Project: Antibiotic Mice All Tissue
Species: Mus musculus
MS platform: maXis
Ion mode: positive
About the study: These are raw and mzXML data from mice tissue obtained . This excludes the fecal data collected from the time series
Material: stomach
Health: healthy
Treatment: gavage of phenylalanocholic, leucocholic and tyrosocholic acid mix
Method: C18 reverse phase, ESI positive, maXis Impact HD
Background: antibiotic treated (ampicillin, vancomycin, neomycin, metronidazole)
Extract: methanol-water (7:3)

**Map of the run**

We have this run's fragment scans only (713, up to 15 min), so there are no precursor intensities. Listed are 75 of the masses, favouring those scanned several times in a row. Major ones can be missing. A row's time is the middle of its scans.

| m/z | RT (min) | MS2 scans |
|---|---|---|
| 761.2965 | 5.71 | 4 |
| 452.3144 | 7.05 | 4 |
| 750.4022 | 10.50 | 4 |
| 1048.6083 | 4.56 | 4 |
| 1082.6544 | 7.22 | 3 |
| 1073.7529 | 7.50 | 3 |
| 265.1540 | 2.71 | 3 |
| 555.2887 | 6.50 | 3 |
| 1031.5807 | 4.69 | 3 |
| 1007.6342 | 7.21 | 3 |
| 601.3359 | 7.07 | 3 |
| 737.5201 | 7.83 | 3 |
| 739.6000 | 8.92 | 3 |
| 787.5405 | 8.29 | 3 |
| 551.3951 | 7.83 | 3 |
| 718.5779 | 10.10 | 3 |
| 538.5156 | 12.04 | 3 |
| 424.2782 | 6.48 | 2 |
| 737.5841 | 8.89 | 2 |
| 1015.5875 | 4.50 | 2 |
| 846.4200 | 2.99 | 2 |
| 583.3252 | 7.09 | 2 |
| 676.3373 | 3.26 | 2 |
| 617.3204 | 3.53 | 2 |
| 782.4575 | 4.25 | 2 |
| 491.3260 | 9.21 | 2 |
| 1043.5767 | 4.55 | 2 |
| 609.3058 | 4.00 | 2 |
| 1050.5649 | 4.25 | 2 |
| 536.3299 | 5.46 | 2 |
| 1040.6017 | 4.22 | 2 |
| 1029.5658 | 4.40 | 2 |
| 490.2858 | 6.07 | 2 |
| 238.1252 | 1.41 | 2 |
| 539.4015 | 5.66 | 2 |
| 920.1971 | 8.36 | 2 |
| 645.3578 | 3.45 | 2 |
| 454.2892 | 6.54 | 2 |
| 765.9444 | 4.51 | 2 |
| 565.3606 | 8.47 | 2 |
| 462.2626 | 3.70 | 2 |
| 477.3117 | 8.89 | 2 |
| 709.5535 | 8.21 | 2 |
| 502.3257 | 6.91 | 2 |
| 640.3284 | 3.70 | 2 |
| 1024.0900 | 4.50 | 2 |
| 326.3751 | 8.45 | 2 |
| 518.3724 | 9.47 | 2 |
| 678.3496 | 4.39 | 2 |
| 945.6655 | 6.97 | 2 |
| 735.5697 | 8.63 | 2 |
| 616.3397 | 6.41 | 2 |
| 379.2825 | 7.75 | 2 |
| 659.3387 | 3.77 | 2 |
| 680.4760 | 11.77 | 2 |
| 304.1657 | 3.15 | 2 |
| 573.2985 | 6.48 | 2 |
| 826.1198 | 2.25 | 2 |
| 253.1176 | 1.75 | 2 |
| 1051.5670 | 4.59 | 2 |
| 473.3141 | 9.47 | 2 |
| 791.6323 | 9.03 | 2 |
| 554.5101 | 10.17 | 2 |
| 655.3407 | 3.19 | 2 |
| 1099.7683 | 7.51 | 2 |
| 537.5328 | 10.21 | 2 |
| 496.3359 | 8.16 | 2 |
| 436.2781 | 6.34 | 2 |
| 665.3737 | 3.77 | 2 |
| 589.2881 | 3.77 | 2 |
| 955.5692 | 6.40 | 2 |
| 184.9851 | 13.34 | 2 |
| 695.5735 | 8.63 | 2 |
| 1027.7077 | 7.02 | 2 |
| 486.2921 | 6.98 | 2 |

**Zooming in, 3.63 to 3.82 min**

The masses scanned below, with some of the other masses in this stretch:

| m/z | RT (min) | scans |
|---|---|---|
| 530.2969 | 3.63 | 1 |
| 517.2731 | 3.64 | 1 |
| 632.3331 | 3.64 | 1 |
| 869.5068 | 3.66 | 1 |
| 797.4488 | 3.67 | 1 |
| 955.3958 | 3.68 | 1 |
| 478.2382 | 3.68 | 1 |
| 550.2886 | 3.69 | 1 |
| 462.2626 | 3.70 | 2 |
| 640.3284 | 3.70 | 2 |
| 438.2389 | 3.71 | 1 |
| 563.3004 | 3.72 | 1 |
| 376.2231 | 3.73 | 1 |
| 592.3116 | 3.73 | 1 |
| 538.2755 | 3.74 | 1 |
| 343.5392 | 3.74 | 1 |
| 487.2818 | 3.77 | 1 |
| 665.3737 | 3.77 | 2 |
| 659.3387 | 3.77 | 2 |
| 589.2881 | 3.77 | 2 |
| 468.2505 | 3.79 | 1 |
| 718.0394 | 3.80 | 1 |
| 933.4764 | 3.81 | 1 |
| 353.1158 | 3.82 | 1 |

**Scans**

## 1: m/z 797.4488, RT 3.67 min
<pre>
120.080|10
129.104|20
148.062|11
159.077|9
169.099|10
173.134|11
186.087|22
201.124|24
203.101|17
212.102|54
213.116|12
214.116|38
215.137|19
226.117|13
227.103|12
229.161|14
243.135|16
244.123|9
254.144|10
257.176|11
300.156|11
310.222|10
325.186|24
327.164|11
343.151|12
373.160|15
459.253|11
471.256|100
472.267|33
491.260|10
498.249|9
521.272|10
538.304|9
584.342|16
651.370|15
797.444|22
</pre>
Ion formula probably C35H61N10O11+. This scan alone may not settle the call.
Peak formulas, by exact mass:
- 797.444 = C35H61N10O11+ (precursor)
- 226.117 = C10H16N3O3+
- 212.102 = C9H14N3O3+
- 201.124 = C9H17N2O3+
- 186.087 = C7H12N3O3+
- 169.099 = C13H13+
- 159.077 = C6H11N2O3+
- 148.062 = C6H6N5+
- 120.080 = C8H10N+

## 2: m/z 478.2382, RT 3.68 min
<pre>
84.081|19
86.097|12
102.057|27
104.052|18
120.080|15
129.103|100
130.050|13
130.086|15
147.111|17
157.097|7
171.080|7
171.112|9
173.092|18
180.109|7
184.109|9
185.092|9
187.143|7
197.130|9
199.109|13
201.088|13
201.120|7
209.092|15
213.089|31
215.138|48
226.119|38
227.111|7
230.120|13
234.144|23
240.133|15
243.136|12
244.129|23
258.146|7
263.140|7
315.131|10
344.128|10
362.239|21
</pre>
Low-mass fragments fit 86.097 C5H12N+, 84.081 C5H10N+. Possible markers: 84.081 (lysine or pipecolate immonium).

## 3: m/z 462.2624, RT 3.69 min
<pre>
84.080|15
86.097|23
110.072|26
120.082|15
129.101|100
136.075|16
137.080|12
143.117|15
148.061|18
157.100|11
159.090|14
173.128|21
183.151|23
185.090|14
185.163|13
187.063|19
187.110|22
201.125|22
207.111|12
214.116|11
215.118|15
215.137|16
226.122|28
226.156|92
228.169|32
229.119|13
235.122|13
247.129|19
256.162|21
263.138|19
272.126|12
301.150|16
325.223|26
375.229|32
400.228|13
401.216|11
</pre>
Low-mass fragments fit 86.097 C5H12N+, 84.080 C5H10N+. Possible markers: 86.097 (leucine or isoleucine immonium).

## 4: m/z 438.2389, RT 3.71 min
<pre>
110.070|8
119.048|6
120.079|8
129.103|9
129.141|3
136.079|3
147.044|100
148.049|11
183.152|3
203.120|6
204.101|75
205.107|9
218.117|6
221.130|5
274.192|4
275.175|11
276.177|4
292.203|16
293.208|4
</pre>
[M+H]+ of C25H31N3O4. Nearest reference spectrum Dicoumaroyl Spermidine, O=C(C=Cc1ccc(O)cc1)NCCCCNCCCNC(=O)C=Cc1ccc(O)cc1; the fit is partial, so an isomer is as likely. Belongs to Benzenoids / Benzene and substituted derivatives.
Peak formulas, by exact mass:
- 275.175 = C16H23N2O2+
- 274.192 = C16H24N3O+
- 204.101 = C12H14NO2+
- 147.044 = C9H7O2+
- 119.048 = C8H7O+

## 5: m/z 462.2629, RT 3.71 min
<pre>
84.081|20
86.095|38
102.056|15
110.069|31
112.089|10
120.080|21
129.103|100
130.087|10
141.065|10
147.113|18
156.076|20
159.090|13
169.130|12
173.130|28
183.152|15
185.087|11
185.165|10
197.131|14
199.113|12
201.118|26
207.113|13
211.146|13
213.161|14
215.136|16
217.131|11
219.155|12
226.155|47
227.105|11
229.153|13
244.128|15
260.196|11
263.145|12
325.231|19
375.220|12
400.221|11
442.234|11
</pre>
Low-mass fragments fit 102.056 C4H8NO2+, 86.095 C5H12N+, 84.081 C5H10N+. Possible markers: 86.095 (leucine or isoleucine immonium), 84.081 (lysine or pipecolate immonium).

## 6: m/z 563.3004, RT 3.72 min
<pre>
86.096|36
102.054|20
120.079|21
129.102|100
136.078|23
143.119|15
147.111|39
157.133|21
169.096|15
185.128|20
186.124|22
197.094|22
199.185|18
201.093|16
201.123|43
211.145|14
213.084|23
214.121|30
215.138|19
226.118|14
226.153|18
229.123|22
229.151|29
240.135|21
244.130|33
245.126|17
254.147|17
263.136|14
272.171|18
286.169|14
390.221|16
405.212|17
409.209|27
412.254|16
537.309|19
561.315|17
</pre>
Low-mass fragments fit 143.119 C7H15N2O+, 102.054 C4H8NO2+, 86.096 C5H12N+. Possible markers: 86.096 (leucine or isoleucine immonium).

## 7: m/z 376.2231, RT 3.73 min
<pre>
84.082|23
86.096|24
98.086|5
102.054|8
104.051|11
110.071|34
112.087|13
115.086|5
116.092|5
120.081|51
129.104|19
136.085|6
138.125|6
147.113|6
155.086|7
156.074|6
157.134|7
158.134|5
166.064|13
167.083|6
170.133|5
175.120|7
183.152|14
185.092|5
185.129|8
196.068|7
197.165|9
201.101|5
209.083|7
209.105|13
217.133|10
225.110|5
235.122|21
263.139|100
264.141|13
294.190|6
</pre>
Likely formula C20H29N3O4 ([M+H]+, ion C20H30N3O4+). This scan alone may not settle the call.
Peak formulas, by exact mass:
- 263.139 = C14H19N2O3+
- 225.110 = C12H17O4+
- 217.133 = C13H17N2O+
- 201.101 = C12H13N2O+
- 197.165 = C11H21N2O+
- 185.129 = C9H17N2O2+
- 185.092 = C8H13N2O3+
- 166.064 = C12H8N+
- 157.134 = C8H17N2O+
- 155.086 = C12H11+
- 147.113 = C6H15N2O2+
- 136.085 = C7H10N3+
- 120.081 = C8H10N+
- 115.086 = C5H11N2O+
- 112.087 = C5H10N3+
- 110.071 = C5H8N3+
- 102.054 = C4H8NO2+
- 86.096 = C5H12N+
- 84.082 = C5H10N+
Ranked candidates for C20H29N3O4 [M+H]+:
- 0.17 Ile-Pro-Phe, CCC(C)C(N)C(=O)N1CCCC1C(=O)NC(Cc1ccccc1)C(=O)O
- 0.12 Ile-Phe-Pro, CCC(C)C(N)C(=O)NC(Cc1ccccc1)C(=O)N1CCCC1C(=O)O
- 0.09 Leu-Pro-Phe, CC(C)CC(N)C(=O)N1CCCC1C(=O)NC(Cc1ccccc1)C(=O)O
- 0.06 Leu-Phe-Pro, CC(C)CC(N)C(=O)NC(Cc1ccccc1)C(=O)N1CCCC1C(=O)O
- 0.06 Phe-Pro-Ile, CCC(C)C(NC(=O)C1CCCN1C(=O)C(N)Cc1ccccc1)C(=O)O
- 0.50 none of these

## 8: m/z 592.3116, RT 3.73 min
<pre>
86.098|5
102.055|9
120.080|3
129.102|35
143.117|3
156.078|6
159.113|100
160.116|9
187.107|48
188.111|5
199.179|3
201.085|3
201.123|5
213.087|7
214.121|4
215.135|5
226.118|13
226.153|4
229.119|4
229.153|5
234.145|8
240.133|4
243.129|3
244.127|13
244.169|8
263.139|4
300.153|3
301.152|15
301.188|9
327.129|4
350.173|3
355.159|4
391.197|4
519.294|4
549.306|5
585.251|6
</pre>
Low-mass fragments fit 102.055 C4H8NO2+, 86.098 C5H12N+.

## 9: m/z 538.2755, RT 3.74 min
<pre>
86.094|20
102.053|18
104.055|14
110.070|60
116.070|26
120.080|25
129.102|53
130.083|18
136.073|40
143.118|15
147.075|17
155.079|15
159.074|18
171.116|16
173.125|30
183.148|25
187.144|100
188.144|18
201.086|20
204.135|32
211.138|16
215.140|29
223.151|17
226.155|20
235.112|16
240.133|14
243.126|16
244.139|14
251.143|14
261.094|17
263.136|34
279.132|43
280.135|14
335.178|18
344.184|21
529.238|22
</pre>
Low-mass fragments fit 116.070 C5H10NO2+, 102.053 C4H8NO2+, 86.094 C5H12N+. Possible markers: 86.094 (leucine or isoleucine immonium).

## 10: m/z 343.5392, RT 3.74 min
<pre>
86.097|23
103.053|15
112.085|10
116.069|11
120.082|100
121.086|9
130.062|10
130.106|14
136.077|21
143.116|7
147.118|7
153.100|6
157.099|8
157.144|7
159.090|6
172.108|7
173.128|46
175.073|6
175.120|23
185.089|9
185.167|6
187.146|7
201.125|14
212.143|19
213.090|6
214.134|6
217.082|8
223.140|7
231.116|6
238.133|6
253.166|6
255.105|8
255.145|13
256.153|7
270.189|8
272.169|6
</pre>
Low-mass fragments fit 116.069 C5H10NO2+, 86.097 C5H12N+. Possible markers: 86.097 (leucine or isoleucine immonium).

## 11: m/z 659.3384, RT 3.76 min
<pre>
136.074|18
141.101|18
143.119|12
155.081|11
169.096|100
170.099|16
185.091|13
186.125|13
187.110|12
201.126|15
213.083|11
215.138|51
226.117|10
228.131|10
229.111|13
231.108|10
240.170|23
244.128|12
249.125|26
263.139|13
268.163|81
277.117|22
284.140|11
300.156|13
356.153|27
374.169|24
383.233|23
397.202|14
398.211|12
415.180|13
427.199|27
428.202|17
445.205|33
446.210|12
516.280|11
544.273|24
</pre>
Likely formula C32H46N6O9 ([M+H]+, ion C32H47N6O9+).
Peak formulas, by exact mass:
- 544.273 = C27H38N5O7+
- 427.199 = C22H27N4O5+
- 356.153 = C14H22N5O6+
- 249.125 = C18H17O+
- 244.128 = C10H18N3O4+
- 240.170 = C12H22N3O2+
- 231.108 = C8H15N4O4+
- 229.111 = C5H17N4O6+
- 226.117 = C10H16N3O3+
- 215.138 = C10H19N2O3+
- 213.083 = C4H13N4O6+
- 201.126 = C14H17O+
- 187.110 = C13H15O+
- 185.091 = C8H13N2O3+
- 169.096 = C8H13N2O2+
- 155.081 = C7H11N2O2+
- 141.101 = C7H13N2O+
- 136.074 = C8H10NO+
Ranked candidates for C32H46N6O9 [M+H]+:
- 0.22 CC(NC(=O)C1CCCN1C(=O)C(Cc1ccccc1)NC(=O)C(N)CCC(=O)O)C(=O)NC(C(=O)N1CCCC1C(=O)O)C(C)C (in silico)
- 0.78 none of these

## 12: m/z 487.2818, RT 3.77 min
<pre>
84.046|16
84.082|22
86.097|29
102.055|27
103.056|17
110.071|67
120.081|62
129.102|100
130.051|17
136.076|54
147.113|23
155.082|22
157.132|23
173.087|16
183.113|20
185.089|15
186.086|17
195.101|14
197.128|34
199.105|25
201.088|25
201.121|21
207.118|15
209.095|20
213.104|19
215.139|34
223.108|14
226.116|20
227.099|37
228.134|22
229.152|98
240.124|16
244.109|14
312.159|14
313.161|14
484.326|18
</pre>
Ranked ion formulas (unconfirmed): C24H43N2O6S+, score 0.09. Low-mass fragments fit 102.055 C4H8NO2+, 86.097 C5H12N+, 84.082 C5H10N+. Possible markers: 86.097 (leucine or isoleucine immonium), 84.082 (lysine or pipecolate immonium).

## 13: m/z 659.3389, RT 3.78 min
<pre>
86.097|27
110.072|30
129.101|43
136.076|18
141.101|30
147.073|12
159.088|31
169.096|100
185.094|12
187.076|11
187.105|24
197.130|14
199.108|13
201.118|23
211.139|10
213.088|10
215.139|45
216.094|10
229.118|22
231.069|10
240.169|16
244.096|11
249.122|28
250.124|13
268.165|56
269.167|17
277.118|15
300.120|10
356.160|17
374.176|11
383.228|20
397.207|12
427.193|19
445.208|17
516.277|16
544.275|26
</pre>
Likely formula C32H46N6O9 ([M+H]+, ion C32H47N6O9+).
Peak formulas, by exact mass:
- 544.275 = C27H38N5O7+
- 445.208 = C22H29N4O6+
- 268.165 = C13H22N3O3+
- 249.122 = C13H17N2O3+
- 244.096 = C14H14NO3+
- 240.169 = C12H22N3O2+
- 215.139 = C10H19N2O3+
- 211.139 = C6H19N4O4+
- 199.108 = C9H15N2O3+
- 197.130 = C15H17+
- 169.096 = C8H13N2O2+
- 141.101 = C7H13N2O+
- 136.076 = C8H10NO+
- 129.101 = C6H13N2O+
- 86.097 = C5H12N+
Ranked candidates for C32H46N6O9 [M+H]+:
- 0.22 CC(NC(=O)C1CCCN1C(=O)C(Cc1ccccc1)NC(=O)C(N)CCC(=O)O)C(=O)NC(C(=O)N1CCCC1C(=O)O)C(C)C (in silico)
- 0.78 none of these

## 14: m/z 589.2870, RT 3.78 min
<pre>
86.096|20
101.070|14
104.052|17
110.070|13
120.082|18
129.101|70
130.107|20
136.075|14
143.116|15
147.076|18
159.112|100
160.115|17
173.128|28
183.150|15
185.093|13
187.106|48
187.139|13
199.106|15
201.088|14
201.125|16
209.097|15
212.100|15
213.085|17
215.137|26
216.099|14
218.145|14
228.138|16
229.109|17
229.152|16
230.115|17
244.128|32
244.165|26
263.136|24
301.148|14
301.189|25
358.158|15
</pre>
Ion formula probably C23H41N8O10+. This spectrum alone may not be enough to confirm it.
Peak formulas, by exact mass:
- 244.165 = C11H22N3O3+
- 187.106 = C8H15N2O3+
- 173.128 = C8H17N2O2+
- 159.112 = C7H15N2O2+
- 147.076 = C5H11N2O3+
- 136.075 = C8H10NO+
- 129.101 = C6H13N2O+
- 120.082 = C8H10N+
- 110.070 = C5H8N3+
- 101.070 = C4H9N2O+
- 86.096 = C5H12N+

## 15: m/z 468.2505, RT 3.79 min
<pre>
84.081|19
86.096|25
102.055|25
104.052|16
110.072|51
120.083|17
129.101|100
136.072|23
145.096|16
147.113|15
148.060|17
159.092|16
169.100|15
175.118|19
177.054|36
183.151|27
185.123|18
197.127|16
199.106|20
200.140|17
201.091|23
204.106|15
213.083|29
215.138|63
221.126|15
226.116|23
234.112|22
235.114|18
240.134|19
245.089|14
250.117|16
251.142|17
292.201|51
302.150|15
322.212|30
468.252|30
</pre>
[M+H]+ of C26H33N3O5; a weak lead is COc1cc(C=CC(=O)NCCCCNCCCNC(=O)C=Cc2ccc(O)cc2)ccc1O or something close to it. This scan alone may not settle the call.
Peak formulas, by exact mass:
- 468.252 = C26H34N3O5+ (precursor)
- 292.201 = C16H26N3O2+
- 251.142 = C18H19O+
- 250.117 = C12H16N3O3+
- 245.089 = C13H13N2O3+
- 240.134 = C11H18N3O3+
- 234.112 = C13H16NO3+
- 226.116 = C10H16N3O3+
- 221.126 = C12H17N2O2+
- 215.138 = C10H19N2O3+
- 201.091 = C13H13O2+
- 199.106 = C9H15N2O3+
- 197.127 = C10H17N2O2+
- 177.054 = C10H9O3+
- 169.100 = C13H13+
- 159.092 = C10H11N2+
- 148.060 = C5H10NO4+
- 147.113 = C6H15N2O2+
- 145.096 = C6H13N2O2+
- 129.101 = C6H13N2O+
- 110.072 = C5H8N3+
- 102.055 = C4H8NO2+
- 86.096 = C5H12N+
- 84.081 = C5H10N+
Ranked candidates for C26H33N3O5 [M+H]+:
- 0.05 COc1cc(C=CC(=O)NCCCCNCCCNC(=O)C=Cc2ccc(O)cc2)ccc1O
- 0.04 COc1cc(C=CC(=O)NCCCNCCCCNC(=O)C=Cc2ccc(O)cc2)ccc1O
- 0.03 COc1cc(C=CC(=O)N(CCCCN)CCCNC(=O)C=Cc2ccc(O)cc2)ccc1O
- 0.03 COc1cc(C=CC(=O)N(CCCN)CCCCNC(=O)C=Cc2ccc(O)cc2)ccc1O
- 0.85 none of these

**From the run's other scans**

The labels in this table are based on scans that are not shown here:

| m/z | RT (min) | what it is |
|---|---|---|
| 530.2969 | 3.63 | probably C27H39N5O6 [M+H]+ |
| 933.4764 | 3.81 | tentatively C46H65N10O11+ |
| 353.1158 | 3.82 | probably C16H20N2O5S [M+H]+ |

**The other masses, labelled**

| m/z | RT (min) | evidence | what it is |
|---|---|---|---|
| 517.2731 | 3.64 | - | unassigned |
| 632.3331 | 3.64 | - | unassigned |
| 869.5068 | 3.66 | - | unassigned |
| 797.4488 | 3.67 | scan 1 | tentatively C35H61N10O11+ |
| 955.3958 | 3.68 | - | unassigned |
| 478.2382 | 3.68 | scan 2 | unassigned |
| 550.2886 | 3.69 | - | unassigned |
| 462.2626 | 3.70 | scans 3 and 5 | unassigned |
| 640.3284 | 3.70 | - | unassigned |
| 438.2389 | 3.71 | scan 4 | tentatively Dicoumaroyl Spermidine or an isomer, C25H31N3O4 [M+H]+ |
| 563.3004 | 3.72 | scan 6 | unassigned |
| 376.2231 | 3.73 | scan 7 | probably C20H29N3O4 [M+H]+ |
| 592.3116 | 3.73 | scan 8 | unassigned |
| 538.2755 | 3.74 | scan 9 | unassigned |
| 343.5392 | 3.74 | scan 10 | unassigned |
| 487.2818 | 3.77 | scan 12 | unassigned |
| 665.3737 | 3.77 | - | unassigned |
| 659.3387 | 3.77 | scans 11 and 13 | probably C32H46N6O9 [M+H]+ |
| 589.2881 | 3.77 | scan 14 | tentatively C23H41N8O10+ |
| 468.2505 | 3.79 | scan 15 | tentatively COc1cc(C=CC(=O)NCCCCNCCCNC(=O)C=Cc2ccc(O)cc2)ccc1O or an isomer, C26H33N3O5 [M+H]+ |
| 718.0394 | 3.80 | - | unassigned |